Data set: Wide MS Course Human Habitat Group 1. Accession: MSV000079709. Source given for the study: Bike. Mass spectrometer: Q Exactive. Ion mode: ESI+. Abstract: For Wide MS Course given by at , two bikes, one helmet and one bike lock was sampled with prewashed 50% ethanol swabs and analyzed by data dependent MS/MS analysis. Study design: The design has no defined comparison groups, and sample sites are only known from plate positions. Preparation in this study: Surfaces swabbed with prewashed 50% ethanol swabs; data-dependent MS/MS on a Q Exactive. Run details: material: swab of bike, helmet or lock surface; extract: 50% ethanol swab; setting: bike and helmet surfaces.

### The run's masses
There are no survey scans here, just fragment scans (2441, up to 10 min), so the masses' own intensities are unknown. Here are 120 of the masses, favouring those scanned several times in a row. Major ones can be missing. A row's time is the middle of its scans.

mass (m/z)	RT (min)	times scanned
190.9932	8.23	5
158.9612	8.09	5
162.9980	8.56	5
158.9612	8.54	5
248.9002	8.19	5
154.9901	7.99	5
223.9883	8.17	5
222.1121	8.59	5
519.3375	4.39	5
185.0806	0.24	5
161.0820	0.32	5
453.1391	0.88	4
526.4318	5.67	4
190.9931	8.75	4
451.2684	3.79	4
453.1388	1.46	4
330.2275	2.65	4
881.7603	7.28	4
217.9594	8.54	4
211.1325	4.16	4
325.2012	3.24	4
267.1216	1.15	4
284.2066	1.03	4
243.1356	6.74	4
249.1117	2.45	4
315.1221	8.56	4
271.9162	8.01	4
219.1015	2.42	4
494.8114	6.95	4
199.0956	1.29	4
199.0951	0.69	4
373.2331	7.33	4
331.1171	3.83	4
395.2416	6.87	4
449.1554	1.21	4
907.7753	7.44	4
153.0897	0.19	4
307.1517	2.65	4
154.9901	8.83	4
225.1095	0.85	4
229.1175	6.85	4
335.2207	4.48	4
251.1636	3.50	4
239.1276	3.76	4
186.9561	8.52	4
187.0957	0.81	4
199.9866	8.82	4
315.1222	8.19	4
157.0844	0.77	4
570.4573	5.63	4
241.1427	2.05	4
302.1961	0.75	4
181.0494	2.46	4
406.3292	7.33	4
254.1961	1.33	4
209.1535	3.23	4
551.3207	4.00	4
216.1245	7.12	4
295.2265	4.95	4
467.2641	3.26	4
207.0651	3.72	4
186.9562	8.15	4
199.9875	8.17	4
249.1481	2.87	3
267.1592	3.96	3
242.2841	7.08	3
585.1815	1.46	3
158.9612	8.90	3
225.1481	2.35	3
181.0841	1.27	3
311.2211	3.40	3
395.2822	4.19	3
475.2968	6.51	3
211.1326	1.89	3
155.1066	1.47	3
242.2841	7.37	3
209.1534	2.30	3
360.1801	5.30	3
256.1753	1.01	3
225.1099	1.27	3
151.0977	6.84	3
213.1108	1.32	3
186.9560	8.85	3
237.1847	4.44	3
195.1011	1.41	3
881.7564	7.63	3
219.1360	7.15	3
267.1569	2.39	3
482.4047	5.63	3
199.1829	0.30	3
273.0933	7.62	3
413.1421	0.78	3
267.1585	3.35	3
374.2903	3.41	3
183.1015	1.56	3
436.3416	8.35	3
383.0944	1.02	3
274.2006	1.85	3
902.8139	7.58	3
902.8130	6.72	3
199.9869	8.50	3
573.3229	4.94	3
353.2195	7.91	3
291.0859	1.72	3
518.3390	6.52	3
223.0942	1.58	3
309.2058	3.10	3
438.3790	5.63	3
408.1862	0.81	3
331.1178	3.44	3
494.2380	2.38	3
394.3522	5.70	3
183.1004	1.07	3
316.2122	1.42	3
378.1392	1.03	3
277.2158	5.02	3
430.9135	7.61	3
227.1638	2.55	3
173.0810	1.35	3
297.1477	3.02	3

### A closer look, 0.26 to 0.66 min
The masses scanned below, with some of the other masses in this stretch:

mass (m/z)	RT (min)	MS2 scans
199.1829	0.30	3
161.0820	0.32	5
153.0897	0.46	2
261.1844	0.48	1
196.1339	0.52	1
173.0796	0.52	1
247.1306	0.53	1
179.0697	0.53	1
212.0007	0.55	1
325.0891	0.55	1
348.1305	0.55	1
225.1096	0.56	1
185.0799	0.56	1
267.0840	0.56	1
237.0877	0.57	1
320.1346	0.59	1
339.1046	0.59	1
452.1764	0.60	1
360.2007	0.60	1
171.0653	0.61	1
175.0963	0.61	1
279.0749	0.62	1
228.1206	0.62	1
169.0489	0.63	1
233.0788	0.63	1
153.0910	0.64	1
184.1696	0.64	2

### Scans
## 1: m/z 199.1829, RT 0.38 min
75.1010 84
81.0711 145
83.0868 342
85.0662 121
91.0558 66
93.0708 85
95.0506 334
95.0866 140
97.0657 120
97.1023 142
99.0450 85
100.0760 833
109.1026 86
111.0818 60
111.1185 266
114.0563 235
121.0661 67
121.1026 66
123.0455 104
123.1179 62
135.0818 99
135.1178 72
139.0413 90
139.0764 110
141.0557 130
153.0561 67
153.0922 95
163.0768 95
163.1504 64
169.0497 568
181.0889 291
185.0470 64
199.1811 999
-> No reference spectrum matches. Formula: undetermined. Small ions: 97.0657 C6H9O+.

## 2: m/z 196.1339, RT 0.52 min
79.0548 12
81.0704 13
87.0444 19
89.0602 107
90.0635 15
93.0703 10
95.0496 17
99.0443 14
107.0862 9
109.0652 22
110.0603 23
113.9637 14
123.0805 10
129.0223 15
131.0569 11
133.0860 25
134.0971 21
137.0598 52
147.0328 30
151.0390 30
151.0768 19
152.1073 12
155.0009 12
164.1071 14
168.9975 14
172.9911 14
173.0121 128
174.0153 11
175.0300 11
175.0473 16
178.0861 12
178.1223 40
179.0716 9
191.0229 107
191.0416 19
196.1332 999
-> Ion formula C11H18NO2+; adduct and structure open.

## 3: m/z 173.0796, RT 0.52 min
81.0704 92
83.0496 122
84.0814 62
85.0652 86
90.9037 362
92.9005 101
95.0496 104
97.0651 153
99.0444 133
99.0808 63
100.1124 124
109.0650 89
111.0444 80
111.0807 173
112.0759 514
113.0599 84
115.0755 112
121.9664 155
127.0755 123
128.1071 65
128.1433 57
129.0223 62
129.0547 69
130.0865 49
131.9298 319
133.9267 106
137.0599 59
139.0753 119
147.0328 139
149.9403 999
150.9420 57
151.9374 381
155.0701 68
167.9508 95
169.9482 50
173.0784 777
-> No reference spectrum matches. Formula: undetermined. Neutral losses: CH2O2 to 127.0755. Small ions: 129.0547 C6H9O3+, 127.0755 C7H11O2+, 115.0755 C6H11O2+, 113.0599 C6H9O2+, 112.0759 C6H10NO+, 111.0807 C7H11O+, 111.0444 C6H7O2+, 109.0650 C7H9O+, 99.0808 C6H11O+, 99.0444 C5H7O2+, 97.0651 C6H9O+, 95.0496 C6H7O+, 85.0652 C5H9O+, 83.0496 C5H7O+, 81.0704 C6H9+.

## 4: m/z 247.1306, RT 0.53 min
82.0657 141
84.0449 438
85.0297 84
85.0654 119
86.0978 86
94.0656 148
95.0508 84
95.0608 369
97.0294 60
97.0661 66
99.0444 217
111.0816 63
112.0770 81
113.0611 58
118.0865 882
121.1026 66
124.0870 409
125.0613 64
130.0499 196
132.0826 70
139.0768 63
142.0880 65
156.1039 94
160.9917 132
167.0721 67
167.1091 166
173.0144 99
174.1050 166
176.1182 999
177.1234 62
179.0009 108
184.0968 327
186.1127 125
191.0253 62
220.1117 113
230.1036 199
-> Best ion formula, uncertain: C13H20NaO3+. Another ion of the same compound would help confirm this. Some main peaks are unassigned, so the spectrum may be mixed.

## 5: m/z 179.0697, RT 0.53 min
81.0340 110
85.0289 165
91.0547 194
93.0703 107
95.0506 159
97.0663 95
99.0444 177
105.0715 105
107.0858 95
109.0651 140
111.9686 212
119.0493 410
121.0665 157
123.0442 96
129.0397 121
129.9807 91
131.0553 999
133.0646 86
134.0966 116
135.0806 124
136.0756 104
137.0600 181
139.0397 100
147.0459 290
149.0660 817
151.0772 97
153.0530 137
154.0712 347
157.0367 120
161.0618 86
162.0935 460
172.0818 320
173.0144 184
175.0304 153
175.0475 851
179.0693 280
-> Likely formula C10H10O3 ([M+H]+, ion C10H11O3+). Some main peaks are unassigned, so the spectrum may be mixed.

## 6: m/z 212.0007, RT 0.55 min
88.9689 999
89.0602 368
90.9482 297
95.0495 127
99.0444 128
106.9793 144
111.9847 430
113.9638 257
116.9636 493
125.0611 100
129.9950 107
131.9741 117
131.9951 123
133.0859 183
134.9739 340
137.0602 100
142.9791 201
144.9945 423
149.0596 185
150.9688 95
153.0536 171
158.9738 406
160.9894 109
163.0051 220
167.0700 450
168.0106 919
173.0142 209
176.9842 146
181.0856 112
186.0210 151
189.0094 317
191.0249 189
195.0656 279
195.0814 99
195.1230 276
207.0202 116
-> Reads as iron adduct ion (FeC7H10NO3+).

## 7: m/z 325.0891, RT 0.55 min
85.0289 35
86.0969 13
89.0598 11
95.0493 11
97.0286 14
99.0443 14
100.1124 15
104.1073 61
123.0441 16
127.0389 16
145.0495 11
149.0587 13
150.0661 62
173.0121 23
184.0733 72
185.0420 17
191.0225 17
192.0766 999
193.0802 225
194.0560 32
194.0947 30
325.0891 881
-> Best ion formula, uncertain: C13H18NaO8+.

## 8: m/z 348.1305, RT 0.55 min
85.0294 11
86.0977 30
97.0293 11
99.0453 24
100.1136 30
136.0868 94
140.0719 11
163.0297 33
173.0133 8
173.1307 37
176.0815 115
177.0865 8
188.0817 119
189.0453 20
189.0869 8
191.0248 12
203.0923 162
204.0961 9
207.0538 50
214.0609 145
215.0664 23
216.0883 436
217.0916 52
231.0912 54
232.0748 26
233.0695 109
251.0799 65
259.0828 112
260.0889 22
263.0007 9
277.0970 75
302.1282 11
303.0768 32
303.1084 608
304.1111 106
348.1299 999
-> [M+H]+ of C15H17N5O5; probably Kinetin Riboside, OCC1OC(n2cnc3c(NCc4ccco4)ncnc32)C(O)C1O or a near isomer.
Peak assignments:
- 348.1299: C15H18N5O5+ precursor
- 303.1084: C14H15N4O4+ (CH3NO lost)
- 277.0970: C15H11N5O+•
- 259.0828: C12H11N4O3+ (C3H7NO2 lost)
- 216.0883: C10H10N5O+
- 214.0609: C11H8N3O2+
- 188.0817: C10H10N3O+
- 176.0815: C9H10N3O+
- 136.0868: C7H10N3+
Structure candidates for C15H17N5O5 [M+H]+, most likely first:
- Kinetin Riboside, OCC1OC(n2cnc3c(NCc4ccco4)ncnc32)C(O)C1O: 0.48
- CC#Cc1nc(N)c2c(C(N)=O)cn(C3OC(CO)C(O)C3O)c2n1: 0.06
- something else: 0.46

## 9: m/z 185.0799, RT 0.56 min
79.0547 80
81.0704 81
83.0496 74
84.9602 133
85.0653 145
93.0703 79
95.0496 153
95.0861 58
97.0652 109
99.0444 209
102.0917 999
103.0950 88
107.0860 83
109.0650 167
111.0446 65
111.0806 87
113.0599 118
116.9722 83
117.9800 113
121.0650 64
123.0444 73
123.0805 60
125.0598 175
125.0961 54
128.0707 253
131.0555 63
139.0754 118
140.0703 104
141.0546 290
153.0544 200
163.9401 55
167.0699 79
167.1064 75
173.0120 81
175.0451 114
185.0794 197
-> Ion formula C9H13O4+; adduct and structure open. A better scan would help confirm this.

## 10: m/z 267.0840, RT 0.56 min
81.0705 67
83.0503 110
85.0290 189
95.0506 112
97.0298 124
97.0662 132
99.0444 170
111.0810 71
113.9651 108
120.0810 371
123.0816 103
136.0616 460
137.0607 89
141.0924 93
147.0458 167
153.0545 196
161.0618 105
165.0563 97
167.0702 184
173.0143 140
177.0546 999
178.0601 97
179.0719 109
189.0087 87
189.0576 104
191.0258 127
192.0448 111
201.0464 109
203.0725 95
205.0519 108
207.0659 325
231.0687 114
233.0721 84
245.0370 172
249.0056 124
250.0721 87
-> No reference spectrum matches. Formula: undetermined. Small ions: 120.0810 C8H10N+, 111.0810 C7H11O+, 99.0444 C5H7O2+, 85.0290 C4H5O2+, 81.0705 C6H9+. Often a marker: 120.0810 (phenylalanine immonium); isomers are possible.

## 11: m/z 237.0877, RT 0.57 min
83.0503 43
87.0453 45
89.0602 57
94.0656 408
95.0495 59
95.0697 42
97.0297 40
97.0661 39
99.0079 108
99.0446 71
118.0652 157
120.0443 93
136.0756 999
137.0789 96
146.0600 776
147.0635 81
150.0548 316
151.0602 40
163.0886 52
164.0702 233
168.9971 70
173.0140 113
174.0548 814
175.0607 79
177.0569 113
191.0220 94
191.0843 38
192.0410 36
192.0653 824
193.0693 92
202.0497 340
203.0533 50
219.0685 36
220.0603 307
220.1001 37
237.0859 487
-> Tentative: Formylkynurenine (C11H12N2O4, [M+H]+), NC(CC(=O)c1ccccc1NC=O)C(=O)O, or a close isomer.
Peak assignments:
- 237.0859: C11H13N2O4+ precursor
- 220.0603: C11H10NO4+ (NH3 lost)
- 202.0497: C11H8NO3+ (H2O + NH3 lost)
- 192.0653: C10H10NO3+ (CH3NO lost)
- 174.0548: C10H8NO2+ (CH5NO2 lost)
- 164.0702: C9H10NO2+ (C2H3NO2 lost)
- 150.0548: C8H8NO2+ (C3H5NO2 lost)
- 146.0600: C9H8NO+ (C2H5NO3 lost)
- 136.0756: C8H10NO+
- 120.0443: C7H6NO+
- 118.0652: C8H8N+
- 99.0079: C4H3O3+
- 94.0656: C6H8N+

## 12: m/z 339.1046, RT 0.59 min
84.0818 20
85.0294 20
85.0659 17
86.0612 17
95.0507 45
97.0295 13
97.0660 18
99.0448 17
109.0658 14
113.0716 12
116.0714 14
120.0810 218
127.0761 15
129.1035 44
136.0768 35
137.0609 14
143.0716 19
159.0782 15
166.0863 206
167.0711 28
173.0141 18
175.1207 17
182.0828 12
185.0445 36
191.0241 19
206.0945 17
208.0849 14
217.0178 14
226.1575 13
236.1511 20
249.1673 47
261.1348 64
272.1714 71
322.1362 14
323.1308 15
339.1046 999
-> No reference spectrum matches. Formula: undetermined. Small ions: 167.0711 C9H11O3+, 127.0761 C7H11O2+, 120.0810 C8H10N+, 116.0714 C5H10NO2+, 113.0716 C5H9N2O+, 99.0448 C5H7O2+. Often a marker: 120.0810 (phenylalanine immonium); isomers are possible.

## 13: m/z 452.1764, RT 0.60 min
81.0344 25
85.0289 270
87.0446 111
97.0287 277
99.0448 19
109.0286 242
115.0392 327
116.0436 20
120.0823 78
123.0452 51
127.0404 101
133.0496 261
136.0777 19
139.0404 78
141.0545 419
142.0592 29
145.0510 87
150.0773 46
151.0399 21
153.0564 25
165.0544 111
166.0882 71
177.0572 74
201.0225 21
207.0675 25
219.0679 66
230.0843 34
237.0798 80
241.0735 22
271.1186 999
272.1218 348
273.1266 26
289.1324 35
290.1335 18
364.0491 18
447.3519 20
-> Tentatively COc1cc(OC2OC(COC3OCC(O)(CO)C3O)C(O)C(O)C2O)ccc1O or a related isomer (C18H26O12, [M+NH4]+).
Peak assignments:
- 271.1186: C13H19O6+
- 165.0544: C9H9O3+
- 141.0545: C7H9O3+
- 133.0496: C5H9O4+
- 115.0392: C5H7O3+
- 109.0286: C6H5O2+
- 97.0287: C5H5O2+
- 87.0446: C4H7O2+
- 85.0289: C4H5O2+

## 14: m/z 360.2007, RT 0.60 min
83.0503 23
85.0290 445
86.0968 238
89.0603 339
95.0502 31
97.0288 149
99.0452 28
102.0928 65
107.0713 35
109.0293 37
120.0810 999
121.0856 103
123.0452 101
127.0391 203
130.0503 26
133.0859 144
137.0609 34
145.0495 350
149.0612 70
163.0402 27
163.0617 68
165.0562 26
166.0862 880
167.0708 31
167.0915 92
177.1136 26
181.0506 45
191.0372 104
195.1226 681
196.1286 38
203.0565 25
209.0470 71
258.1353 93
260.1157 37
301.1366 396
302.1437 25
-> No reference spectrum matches. Ranked ion formulas (unconfirmed): C17H30NO7+, score 0.62. If C17H30NO7+: fragment formulas: 195.1226 C8H19O5+, 181.0506 C9H9O4+, 166.0862 C9H12NO2+, 145.0495 C6H9O4+, 127.0391 C6H7O3+, 97.0288 C5H5O2+, 89.0603 C4H9O2+, 85.0290 C4H5O2+.

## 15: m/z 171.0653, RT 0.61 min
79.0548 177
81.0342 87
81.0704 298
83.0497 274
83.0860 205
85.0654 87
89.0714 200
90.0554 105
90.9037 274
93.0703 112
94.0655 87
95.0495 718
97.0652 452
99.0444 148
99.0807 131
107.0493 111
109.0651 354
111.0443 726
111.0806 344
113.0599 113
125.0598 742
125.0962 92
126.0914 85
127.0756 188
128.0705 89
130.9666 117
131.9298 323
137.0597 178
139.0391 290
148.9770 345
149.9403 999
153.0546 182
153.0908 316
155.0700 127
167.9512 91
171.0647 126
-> Likely formula C8H10O4 ([M+H]+, ion C8H11O4+).
Peak assignments:
- 171.0647: C8H11O4+ precursor
- 153.0546: C8H9O3+ (H2O lost)
- 139.0391: C7H7O3+ (CH4O lost)
- 127.0756: C7H11O2+ (CO2 lost)
- 125.0598: C7H9O2+ (CH2O2 lost)
- 113.0599: C6H9O2+ (C2H2O2 lost)
- 111.0443: C6H7O2+ (C2H4O2 lost)
- 109.0651: C7H9O+ (CH2O3 lost)
- 107.0493: C7H7O+ (CH2O2 + H2O lost)
- 99.0807: C6H11O+ (C2O3 lost)
- 99.0444: C5H7O2+ (C3H4O2 lost)
- 97.0652: C6H9O+ (C2H2O3 lost)
- 95.0495: C6H7O+ (C2H4O3 lost)
- 93.0703: C7H9+ (CH2O4 lost)
- 85.0654: C5H9O+ (C3H2O3 lost)
- 83.0860: C6H11+ (C2O4 lost)
- 83.0497: C5H7O+ (C3H4O3 lost)
- 81.0704: C6H9+ (C2H2O4 lost)
- 81.0342: C5H5O+ (C3H6O3 lost)
- 79.0548: C6H7+ (C2H4O4 lost)

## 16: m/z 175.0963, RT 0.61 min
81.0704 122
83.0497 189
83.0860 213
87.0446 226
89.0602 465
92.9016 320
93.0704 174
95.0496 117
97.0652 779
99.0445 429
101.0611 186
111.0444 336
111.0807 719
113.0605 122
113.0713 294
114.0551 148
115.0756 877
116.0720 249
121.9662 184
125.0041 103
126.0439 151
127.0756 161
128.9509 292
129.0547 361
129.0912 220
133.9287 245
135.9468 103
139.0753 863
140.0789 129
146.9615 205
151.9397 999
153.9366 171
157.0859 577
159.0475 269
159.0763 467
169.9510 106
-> Likely formula C8H14O4 ([M+H]+, ion C8H15O4+).
Peak assignments:
- 157.0859: C8H13O3+ (H2O lost)
- 139.0753: C8H11O2+ (2 H2O lost)
- 129.0912: C7H13O2+ (CH2O2 lost)
- 129.0547: C6H9O3+ (C2H6O lost)
- 127.0756: C7H11O2+ (CH4O2 lost)
- 115.0756: C6H11O2+ (C2H4O2 lost)
- 113.0605: C6H9O2+ (C2H6O2 lost)
- 111.0807: C7H11O+ (CH2O2 + H2O lost)
- 111.0444: C6H7O2+
- 99.0445: C5H7O2+ (C3H8O2 lost)
- 97.0652: C6H9O+ (C2H6O3 lost)
- 95.0496: C6H7O+
- 93.0704: C7H9+
- 89.0602: C4H9O2+ (C4H6O2 lost)
- 87.0446: C4H7O2+ (C4H8O2 lost)
- 83.0860: C6H11+ (C2H4O4 lost)
- 83.0497: C5H7O+ (C3H8O3 lost)
- 81.0704: C6H9+ (C2H6O4 lost)

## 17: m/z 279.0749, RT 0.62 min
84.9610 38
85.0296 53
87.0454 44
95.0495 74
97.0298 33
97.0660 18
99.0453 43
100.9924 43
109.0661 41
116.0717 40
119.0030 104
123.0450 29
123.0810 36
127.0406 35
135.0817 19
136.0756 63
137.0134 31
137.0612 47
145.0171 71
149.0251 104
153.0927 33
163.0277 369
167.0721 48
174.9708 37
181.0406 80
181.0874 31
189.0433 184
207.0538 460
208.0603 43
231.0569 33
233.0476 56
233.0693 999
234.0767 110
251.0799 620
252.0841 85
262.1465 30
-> Likely metal adduct ion.

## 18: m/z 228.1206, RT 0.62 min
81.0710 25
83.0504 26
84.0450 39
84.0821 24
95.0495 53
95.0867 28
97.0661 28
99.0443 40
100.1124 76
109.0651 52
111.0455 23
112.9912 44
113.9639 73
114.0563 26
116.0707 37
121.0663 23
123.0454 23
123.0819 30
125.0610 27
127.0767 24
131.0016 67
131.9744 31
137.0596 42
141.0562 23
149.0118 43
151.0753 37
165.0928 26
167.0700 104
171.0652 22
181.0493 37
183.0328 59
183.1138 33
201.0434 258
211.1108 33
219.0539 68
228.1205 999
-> Best ion formula, uncertain: C9H19NNaO4+. Another ion of the same compound would help confirm this.

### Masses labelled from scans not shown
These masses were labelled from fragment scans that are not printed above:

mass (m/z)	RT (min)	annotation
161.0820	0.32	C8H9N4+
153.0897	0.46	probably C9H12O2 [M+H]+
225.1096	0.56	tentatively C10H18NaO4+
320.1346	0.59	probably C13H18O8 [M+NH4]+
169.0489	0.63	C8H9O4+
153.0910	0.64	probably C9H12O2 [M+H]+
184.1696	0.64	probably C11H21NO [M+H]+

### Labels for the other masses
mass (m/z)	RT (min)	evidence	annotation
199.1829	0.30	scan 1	unassigned
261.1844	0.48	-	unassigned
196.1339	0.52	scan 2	probably C11H18NO2+
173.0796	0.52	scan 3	unassigned
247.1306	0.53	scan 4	tentatively C13H20NaO3+ (the spectrum may be mixed)
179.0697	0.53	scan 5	probably C10H10O3 [M+H]+ (the spectrum may be mixed)
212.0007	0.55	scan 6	probably an iron adduct ion
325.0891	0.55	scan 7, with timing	probably [M+Na]+ of the molecule that gives 320.1346 (C13H18O8)
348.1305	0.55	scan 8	likely Kinetin Riboside or an isomer, C15H17N5O5 [M+H]+
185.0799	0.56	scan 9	probably C9H13O4+
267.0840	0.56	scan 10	unassigned
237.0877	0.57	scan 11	tentatively Formylkynurenine or an isomer, C11H12N2O4 [M+H]+
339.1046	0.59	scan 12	unassigned
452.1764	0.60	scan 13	tentatively COc1cc(OC2OC(COC3OCC(O)(CO)C3O)C(O)C(O)C2O)ccc1O or an isomer, C18H26O12 [M+NH4]+
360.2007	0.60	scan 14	unassigned
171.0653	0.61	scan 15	probably C8H10O4 [M+H]+
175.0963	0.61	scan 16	probably C8H14O4 [M+H]+
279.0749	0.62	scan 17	probably a metal adduct ion
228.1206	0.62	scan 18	tentatively C9H19NNaO4+
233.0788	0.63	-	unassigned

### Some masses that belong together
- At 0.59 min, 2 masses probably come from one molecule, C13H18O8: 320.1346 [M+NH4]+ and 325.0891 [M+Na]+.